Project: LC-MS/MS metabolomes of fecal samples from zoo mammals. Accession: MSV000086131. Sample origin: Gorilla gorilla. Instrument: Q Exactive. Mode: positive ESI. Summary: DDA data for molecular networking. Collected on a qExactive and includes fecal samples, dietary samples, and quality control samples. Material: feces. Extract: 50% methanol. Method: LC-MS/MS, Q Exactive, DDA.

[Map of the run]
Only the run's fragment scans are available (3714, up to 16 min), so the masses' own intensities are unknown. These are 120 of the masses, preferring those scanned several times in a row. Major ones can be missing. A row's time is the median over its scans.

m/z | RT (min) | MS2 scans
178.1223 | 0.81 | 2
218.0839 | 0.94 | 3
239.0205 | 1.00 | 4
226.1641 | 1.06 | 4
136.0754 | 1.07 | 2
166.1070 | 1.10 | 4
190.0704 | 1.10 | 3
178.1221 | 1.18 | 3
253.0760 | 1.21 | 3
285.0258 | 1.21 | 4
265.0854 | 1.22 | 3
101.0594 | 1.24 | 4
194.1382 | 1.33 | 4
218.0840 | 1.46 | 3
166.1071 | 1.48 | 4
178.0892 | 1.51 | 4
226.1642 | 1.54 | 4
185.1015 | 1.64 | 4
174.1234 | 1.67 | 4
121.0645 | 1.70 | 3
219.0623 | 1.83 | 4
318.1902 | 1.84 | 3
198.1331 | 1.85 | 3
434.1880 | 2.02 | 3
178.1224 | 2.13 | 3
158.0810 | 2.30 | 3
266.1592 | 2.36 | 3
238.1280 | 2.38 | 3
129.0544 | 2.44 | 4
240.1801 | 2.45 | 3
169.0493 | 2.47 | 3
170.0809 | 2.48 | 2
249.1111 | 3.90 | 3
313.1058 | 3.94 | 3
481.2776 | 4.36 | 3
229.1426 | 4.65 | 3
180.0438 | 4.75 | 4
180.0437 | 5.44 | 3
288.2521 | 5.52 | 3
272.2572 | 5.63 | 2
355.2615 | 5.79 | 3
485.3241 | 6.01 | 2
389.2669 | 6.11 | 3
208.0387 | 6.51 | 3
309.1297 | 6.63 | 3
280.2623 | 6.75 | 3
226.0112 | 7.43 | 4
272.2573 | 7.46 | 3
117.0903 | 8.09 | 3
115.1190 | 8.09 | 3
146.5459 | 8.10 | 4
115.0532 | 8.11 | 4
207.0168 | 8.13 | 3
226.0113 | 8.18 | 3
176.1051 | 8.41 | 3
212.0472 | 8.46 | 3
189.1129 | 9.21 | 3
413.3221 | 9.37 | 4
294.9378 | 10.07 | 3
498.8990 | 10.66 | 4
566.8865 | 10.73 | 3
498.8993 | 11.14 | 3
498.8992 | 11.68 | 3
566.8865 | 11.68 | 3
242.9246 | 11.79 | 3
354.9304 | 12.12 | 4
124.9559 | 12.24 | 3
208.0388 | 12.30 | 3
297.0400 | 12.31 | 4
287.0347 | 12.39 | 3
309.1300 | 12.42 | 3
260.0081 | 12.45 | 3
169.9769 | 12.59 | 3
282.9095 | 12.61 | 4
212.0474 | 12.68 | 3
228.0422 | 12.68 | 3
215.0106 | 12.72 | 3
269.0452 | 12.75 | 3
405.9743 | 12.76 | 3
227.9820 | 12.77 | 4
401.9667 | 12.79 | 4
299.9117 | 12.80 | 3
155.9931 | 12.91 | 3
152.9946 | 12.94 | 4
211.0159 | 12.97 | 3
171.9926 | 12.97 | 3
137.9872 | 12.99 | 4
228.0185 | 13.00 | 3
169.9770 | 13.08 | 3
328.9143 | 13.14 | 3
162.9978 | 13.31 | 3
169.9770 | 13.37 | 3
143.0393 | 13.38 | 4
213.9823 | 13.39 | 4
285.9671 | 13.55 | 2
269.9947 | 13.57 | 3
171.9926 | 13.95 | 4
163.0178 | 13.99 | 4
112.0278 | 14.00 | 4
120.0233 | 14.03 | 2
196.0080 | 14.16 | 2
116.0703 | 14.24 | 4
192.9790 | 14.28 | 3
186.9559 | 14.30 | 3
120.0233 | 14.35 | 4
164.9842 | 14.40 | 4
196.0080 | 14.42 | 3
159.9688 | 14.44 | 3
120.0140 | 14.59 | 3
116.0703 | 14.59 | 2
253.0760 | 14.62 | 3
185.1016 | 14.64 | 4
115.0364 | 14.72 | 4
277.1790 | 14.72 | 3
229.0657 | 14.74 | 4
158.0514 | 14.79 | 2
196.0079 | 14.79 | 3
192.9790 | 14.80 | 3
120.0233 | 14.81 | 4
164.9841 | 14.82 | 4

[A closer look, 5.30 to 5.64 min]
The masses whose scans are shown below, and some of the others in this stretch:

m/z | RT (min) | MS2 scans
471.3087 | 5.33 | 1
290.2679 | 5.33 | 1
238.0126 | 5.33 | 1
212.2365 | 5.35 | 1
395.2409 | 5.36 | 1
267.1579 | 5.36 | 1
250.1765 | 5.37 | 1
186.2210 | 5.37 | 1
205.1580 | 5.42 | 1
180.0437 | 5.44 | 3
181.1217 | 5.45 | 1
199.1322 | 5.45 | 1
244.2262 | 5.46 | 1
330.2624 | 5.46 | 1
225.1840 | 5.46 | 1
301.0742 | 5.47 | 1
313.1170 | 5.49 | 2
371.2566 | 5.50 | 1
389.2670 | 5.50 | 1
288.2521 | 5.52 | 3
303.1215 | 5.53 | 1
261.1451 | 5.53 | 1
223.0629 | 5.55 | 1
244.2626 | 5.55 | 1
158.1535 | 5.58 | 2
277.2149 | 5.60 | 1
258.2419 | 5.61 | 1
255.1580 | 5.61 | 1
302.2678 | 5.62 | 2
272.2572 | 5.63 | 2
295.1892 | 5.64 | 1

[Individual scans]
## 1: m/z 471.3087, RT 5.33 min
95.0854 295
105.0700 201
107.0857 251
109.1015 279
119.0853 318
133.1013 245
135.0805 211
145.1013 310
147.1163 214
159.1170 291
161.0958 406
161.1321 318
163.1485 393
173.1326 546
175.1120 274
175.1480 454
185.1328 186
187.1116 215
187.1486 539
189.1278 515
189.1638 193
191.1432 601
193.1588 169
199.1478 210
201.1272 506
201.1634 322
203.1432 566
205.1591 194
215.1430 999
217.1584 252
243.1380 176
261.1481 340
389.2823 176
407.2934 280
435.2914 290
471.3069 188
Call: Best ion formula, uncertain: C29H43O5+.
Peaks:
  95.0854 C7H11+
  105.0700 C8H9+
  107.0857 C8H11+
  109.1015 C8H13+
  119.0853 C9H11+
  133.1013 C10H13+
  135.0805 C9H11O+
  145.1013 C11H13+
  147.1163 C11H15+
  159.1170 C12H15+
  161.0958 C11H13O+
  161.1321 C12H17+
  163.1485 C12H19+
  173.1326 C13H17+
  175.1120 C12H15O+
  175.1480 C13H19+
  185.1328 C14H17+
  187.1116 C13H15O+
  187.1486 C14H19+
  189.1278 C13H17O+
  189.1638 C14H21+
  191.1432 C13H19O+
  193.1588 C13H21O+
  199.1478 C15H19+
  201.1272 C14H17O+
  201.1634 C15H21+
  203.1432 C14H19O+
  205.1591 C14H21O+
  215.1430 C15H19O+
  217.1584 C15H21O+
  243.1380 C16H19O2+
  261.1481 C16H21O3+
  389.2823 C28H37O+
  407.2934 C28H39O2+
  471.3069 C29H43O5+ precursor

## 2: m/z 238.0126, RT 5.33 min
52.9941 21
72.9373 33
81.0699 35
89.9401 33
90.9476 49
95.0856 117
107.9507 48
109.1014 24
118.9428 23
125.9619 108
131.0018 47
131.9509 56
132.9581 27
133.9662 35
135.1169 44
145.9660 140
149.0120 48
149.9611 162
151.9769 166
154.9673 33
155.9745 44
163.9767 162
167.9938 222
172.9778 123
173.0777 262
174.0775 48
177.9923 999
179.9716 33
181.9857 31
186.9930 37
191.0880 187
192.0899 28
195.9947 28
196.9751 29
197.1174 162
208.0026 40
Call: Likely iron adduct ion: FeC6H14O6+.

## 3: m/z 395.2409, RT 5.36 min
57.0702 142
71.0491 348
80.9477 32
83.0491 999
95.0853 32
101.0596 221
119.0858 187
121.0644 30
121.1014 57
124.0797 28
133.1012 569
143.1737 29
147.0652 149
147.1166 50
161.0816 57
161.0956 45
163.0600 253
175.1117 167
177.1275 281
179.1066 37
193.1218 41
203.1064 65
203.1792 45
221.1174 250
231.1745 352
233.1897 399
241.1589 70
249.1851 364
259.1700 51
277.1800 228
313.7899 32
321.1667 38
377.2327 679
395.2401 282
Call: The ion is C22H35O6+.
Peaks:
  57.0702 C4H9+
  71.0491 C4H7O+
  83.0491 C5H7O+
  101.0596 C5H9O2+
  119.0858 C9H11+
  121.1014 C9H13+
  133.1012 C10H13+
  147.0652 C6H11O4+
  147.1166 C11H15+
  161.0816 C7H13O4+
  161.0956 C11H13O+
  163.0600 C6H11O5+
  175.1117 C12H15O+
  177.1275 C12H17O+
  193.1218 C12H17O2+
  203.1064 C13H15O2+
  203.1792 C15H23+
  221.1174 C13H17O3+
  231.1745 C16H23O+
  233.1897 C16H25O+
  249.1851 C16H25O2+
  259.1700 C17H23O2+
  277.1800 C17H25O3+
  377.2327 C22H33O5+
  395.2401 C22H35O6+ precursor

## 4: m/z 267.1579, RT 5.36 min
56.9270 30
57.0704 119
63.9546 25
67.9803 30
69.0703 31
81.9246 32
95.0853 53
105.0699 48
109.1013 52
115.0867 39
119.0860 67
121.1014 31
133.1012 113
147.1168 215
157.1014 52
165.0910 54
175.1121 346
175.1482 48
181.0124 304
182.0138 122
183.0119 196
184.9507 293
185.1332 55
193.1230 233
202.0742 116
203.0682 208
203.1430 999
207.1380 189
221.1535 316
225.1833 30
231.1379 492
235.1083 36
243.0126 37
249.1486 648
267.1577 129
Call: The ion is C15H23O4+.
Peaks:
  57.0704 C4H9+
  95.0853 C7H11+
  105.0699 C8H9+
  109.1013 C8H13+
  119.0860 C9H11+
  133.1012 C10H13+
  147.1168 C11H15+
  157.1014 C12H13+
  165.0910 C10H13O2+
  175.1121 C12H15O+
  175.1482 C13H19+
  185.1332 C14H17+
  193.1230 C12H17O2+
  203.1430 C14H19O+
  207.1380 C13H19O2+
  221.1535 C14H21O2+
  231.1379 C15H19O2+
  249.1486 C15H21O3+
  267.1577 C15H23O4+ precursor

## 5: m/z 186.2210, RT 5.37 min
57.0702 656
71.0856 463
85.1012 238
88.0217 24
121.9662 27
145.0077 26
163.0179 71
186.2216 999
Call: The ion is C12H28N+. Class: Organonitrogen compounds.
Peaks:
  57.0702 C4H9+
  71.0856 C5H11+
  85.1012 C6H13+
  186.2216 C12H28N+ precursor

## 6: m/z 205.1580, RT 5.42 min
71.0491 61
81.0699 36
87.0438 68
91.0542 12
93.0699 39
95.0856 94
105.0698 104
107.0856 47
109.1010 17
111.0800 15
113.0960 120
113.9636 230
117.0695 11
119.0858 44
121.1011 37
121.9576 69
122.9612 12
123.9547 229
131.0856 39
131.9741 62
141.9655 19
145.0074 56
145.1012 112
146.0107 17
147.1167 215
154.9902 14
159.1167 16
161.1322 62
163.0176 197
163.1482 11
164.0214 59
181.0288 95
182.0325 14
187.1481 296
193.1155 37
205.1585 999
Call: The ion is C14H21O+.
Peaks:
  71.0491 C4H7O+
  81.0699 C6H9+
  91.0542 C7H7+
  93.0699 C7H9+
  95.0856 C7H11+
  105.0698 C8H9+
  107.0856 C8H11+
  109.1010 C8H13+
  111.0800 C7H11O+
  113.0960 C7H13O+
  119.0858 C9H11+
  121.1011 C9H13+
  131.0856 C10H11+
  145.1012 C11H13+
  147.1167 C11H15+
  159.1167 C12H15+
  161.1322 C12H17+
  187.1481 C14H19+
  205.1585 C14H21O+ precursor

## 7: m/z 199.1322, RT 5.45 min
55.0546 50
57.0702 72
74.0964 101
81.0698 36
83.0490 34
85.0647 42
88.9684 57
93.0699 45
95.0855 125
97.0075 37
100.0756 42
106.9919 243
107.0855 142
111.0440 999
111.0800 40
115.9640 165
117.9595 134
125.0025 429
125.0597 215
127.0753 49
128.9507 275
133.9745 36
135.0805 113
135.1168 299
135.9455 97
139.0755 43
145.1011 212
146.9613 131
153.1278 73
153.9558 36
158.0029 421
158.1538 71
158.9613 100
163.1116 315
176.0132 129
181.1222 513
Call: C11H19O3+; most likely C11H18O3 as [M+H]+. No structure assigned.
Peaks:
  55.0546 C4H7+
  57.0702 C4H9+
  85.0647 C5H9O+
  93.0699 C7H9+
  95.0855 C7H11+
  107.0855 C8H11+
  111.0440 C6H7O2+
  111.0800 C7H11O+
  125.0597 C7H9O2+
  127.0753 C7H11O2+
  135.0805 C9H11O+
  135.1168 C10H15+
  139.0755 C8H11O2+
  145.1011 C11H13+
  153.1278 C10H17O+
  163.1116 C11H15O+
  181.1222 C11H17O2+

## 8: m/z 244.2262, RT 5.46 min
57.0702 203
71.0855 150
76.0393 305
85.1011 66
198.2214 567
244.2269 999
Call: Level 2: C14H29NO2 | [M+H]+ | CCCCCCCCCCCCNCC(=O)O Chain, branch and double-bond positions are not determined.
Peaks:
  57.0702 C4H9+
  71.0855 C5H11+
  76.0393 C2H6NO2+
  85.1011 C6H13+
  198.2214 C13H28N+
  244.2269 C14H30NO2+ precursor

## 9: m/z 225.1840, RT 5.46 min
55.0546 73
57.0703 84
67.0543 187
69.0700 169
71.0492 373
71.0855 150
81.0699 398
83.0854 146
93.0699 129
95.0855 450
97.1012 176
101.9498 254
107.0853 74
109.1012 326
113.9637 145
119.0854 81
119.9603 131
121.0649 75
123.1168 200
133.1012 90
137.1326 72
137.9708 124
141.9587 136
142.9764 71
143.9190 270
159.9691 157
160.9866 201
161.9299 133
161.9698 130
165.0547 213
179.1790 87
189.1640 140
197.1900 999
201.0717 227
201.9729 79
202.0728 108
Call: The ion is C14H25O2+.
Peaks:
  55.0546 C4H7+
  57.0703 C4H9+
  67.0543 C5H7+
  69.0700 C5H9+
  71.0492 C4H7O+
  71.0855 C5H11+
  81.0699 C6H9+
  83.0854 C6H11+
  93.0699 C7H9+
  95.0855 C7H11+
  97.1012 C7H13+
  107.0853 C8H11+
  109.1012 C8H13+
  119.0854 C9H11+
  121.0649 C8H9O+
  123.1168 C9H15+
  137.1326 C10H17+
  179.1790 C13H23+
  189.1640 C14H21+
  197.1900 C13H25O+

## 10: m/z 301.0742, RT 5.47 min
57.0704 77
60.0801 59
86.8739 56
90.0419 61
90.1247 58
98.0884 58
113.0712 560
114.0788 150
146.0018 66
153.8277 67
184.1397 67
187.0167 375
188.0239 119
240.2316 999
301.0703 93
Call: Best ion formula, uncertain: C18H15NaOP+. Another ion of the same compound would help confirm this. Much of the strong signal is not assigned to this ion.

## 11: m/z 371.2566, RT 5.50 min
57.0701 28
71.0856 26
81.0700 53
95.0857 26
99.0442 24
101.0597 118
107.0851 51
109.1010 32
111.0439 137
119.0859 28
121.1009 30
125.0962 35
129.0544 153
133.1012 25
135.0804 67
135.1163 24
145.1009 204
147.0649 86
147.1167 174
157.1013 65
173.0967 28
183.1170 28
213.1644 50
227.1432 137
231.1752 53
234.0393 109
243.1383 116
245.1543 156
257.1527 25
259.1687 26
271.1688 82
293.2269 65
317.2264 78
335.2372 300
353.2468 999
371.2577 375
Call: The ion is C24H35O3+. Class: Steroids and steroid derivatives.
Peaks:
  81.0700 C6H9+
  101.0597 C5H9O2+
  107.0851 C8H11+
  111.0439 C6H7O2+
  129.0544 C6H9O3+
  135.0804 C9H11O+
  145.1009 C11H13+
  147.1167 C11H15+
  157.1013 C12H13+
  213.1644 C16H21+
  227.1432 C16H19O+
  231.1752 C16H23O+
  243.1383 C16H19O2+
  245.1543 C16H21O2+
  271.1688 C18H23O2+
  293.2269 C22H29+
  317.2264 C24H29+
  335.2372 C24H31O+
  353.2468 C24H33O2+
  371.2577 C24H35O3+ precursor

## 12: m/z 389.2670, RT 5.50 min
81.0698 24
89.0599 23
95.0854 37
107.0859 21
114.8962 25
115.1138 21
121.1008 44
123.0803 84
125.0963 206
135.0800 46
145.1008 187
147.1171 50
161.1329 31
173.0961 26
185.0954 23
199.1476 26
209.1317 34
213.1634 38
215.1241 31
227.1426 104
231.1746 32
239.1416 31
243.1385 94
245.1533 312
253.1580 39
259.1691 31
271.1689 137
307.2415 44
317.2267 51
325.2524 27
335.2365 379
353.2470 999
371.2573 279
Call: The ion is C24H37O4+. Class: Steroids and steroid derivatives.
Peaks:
  121.1008 C9H13+
  123.0803 C8H11O+
  125.0963 C8H13O+
  135.0800 C9H11O+
  145.1008 C11H13+
  147.1171 C11H15+
  227.1426 C16H19O+
  243.1385 C16H19O2+
  245.1533 C16H21O2+
  271.1689 C18H23O2+
  307.2415 C23H31+
  317.2267 C24H29+
  335.2365 C24H31O+
  353.2470 C24H33O2+
  371.2573 C24H35O3+

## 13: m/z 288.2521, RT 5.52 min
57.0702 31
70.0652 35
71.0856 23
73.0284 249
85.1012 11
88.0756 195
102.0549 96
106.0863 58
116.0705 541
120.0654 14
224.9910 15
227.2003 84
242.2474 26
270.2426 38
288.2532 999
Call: C16H34NO3+; most likely C16H33NO3 as [M+H]+. No structure assigned. Class: Carboxylic acids and derivatives.
Peaks:
  57.0702 C4H9+
  70.0652 C4H8N+
  71.0856 C5H11+
  73.0284 C3H5O2+
  88.0756 C4H10NO+
  102.0549 C4H8NO2+
  106.0863 C4H12NO2+
  116.0705 C5H10NO2+
  227.2003 C14H27O2+
  242.2474 C15H32NO+
  270.2426 C16H32NO2+
  288.2532 C16H34NO3+ precursor

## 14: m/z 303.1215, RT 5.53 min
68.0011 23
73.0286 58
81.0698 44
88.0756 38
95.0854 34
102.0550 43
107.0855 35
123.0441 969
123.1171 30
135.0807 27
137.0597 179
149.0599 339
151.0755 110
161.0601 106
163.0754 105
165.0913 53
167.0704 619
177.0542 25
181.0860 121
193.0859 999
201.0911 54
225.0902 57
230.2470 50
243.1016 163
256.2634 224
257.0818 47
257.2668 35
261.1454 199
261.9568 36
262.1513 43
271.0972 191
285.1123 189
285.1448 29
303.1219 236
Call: The ion is C17H19O5+.
Peaks:
  73.0286 C3H5O2+
  81.0698 C6H9+
  123.0441 C7H7O2+
  137.0597 C8H9O2+
  149.0599 C9H9O2+
  151.0755 C9H11O2+
  161.0601 C10H9O2+
  163.0754 C10H11O2+
  165.0913 C10H13O2+
  167.0704 C9H11O3+
  181.0860 C10H13O3+
  193.0859 C11H13O3+
  201.0911 C13H13O2+
  225.0902 C15H13O2+
  243.1016 C15H15O3+
  257.0818 C15H13O4+
  271.0972 C16H15O4+
  285.1123 C17H17O4+
  303.1219 C17H19O5+ precursor

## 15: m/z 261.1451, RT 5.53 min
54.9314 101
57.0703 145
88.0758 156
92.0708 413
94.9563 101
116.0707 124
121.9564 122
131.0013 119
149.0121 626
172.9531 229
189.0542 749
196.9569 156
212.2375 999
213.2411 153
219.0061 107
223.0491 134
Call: The ion is C14H22NaO3+. Another ion of the same compound would help confirm this.

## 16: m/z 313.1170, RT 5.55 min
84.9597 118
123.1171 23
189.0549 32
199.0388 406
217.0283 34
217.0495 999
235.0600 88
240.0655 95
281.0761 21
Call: Ion C17H17N2O4+; neutral C17H16N2O4, RDBE 11; structure open.
Peaks:
  199.0388 C12H7O3+
  217.0495 C12H9O4+
  240.0655 C14H10NO3+

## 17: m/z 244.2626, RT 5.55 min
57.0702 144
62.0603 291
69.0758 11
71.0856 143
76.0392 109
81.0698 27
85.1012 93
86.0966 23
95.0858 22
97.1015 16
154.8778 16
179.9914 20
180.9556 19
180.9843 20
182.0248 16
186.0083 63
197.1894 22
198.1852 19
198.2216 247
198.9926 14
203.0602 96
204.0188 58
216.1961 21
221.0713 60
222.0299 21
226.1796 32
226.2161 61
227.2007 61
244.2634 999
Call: C15H34NO+; most likely C15H33NO as [M+H]+. No structure assigned.
Peaks:
  57.0702 C4H9+
  62.0603 C2H8NO+
  71.0856 C5H11+
  81.0698 C6H9+
  85.1012 C6H13+
  86.0966 C5H12N+
  95.0858 C7H11+
  97.1015 C7H13+
  198.2216 C13H28N+
  244.2634 C15H34NO+ precursor
Structure candidates for C15H33NO [M+H]+, most likely first:
  2-(tridecan-2-ylamino)ethanol, CCCCCCCCCCCC(C)NCCO, p=0.49
  2-tridecoxyethanamine, CCCCCCCCCCCCCOCCN, p=0.04
  1-(tridecan-2-ylamino)ethanol, CCCCCCCCCCCC(C)NC(C)O, p=0.03
  not listed, p=0.44

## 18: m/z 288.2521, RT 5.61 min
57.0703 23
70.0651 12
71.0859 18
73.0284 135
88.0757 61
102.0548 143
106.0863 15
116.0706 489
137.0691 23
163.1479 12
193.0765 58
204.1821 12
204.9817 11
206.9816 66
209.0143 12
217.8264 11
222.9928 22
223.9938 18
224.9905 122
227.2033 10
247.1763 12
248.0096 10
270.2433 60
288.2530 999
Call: C16H34NO3+; most likely C16H33NO3 as [M+H]+. No structure assigned. Class: Carboxylic acids and derivatives.
Peaks:
  57.0703 C4H9+
  73.0284 C3H5O2+
  88.0757 C4H10NO+
  102.0548 C4H8NO2+
  116.0706 C5H10NO2+
  270.2433 C16H32NO2+
  288.2530 C16H34NO3+ precursor
Structure candidates for C16H33NO3 [M+H]+, most likely first:
  2-(dodecylamino)-3-hydroxybutanoic acid, CCCCCCCCCCCCNC(C(=O)O)C(C)O, p=0.11
  Lauryl diethanolamide, CCCCCCCCCCCC(=O)N(CCO)CCO, p=0.08
  not listed, p=0.81

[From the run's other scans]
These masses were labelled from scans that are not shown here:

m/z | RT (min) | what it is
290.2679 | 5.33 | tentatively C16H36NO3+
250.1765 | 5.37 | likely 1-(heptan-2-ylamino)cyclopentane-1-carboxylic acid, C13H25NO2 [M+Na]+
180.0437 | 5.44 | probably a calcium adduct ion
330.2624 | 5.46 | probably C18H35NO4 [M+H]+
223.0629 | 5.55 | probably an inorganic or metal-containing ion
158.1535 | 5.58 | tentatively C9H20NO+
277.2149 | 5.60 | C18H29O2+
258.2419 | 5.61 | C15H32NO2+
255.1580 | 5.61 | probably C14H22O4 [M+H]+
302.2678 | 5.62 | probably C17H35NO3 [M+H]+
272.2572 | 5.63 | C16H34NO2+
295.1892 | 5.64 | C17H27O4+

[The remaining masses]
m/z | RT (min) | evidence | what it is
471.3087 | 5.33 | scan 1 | tentatively C29H43O5+
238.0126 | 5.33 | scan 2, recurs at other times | probably an iron adduct ion (perhaps background, or a peak's tail)
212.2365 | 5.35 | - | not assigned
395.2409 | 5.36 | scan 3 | C22H35O6+
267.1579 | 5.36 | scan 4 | C15H23O4+
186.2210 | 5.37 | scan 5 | C12H28N+
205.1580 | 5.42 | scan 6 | C14H21O+
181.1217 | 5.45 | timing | probably [M+H-H2O]+ of the molecule that gives 199.1322 (C11H18O3)
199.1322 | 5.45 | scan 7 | probably C11H18O3 [M+H]+
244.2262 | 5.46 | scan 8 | putatively CCCCCCCCCCCCNCC(=O)O or an isomer, C14H29NO2 [M+H]+, usually a lab contaminant
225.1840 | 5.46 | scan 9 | C14H25O2+
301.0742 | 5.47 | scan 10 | tentatively C18H15NaOP+ (the spectrum may be mixed)
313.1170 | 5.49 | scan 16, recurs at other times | C17H17N2O4+ (perhaps background, or a peak's tail)
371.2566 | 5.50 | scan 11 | C24H35O3+
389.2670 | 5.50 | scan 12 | C24H37O4+
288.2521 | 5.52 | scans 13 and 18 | probably C16H33NO3 [M+H]+
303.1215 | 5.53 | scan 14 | C17H19O5+
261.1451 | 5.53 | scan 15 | probably C14H22NaO3+
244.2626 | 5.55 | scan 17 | probably C15H33NO [M+H]+

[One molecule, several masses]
- At 5.45 min, 2 masses probably come from one molecule, C11H18O3: 199.1322 [M+H]+ and 181.1217 [M+H-H2O]+.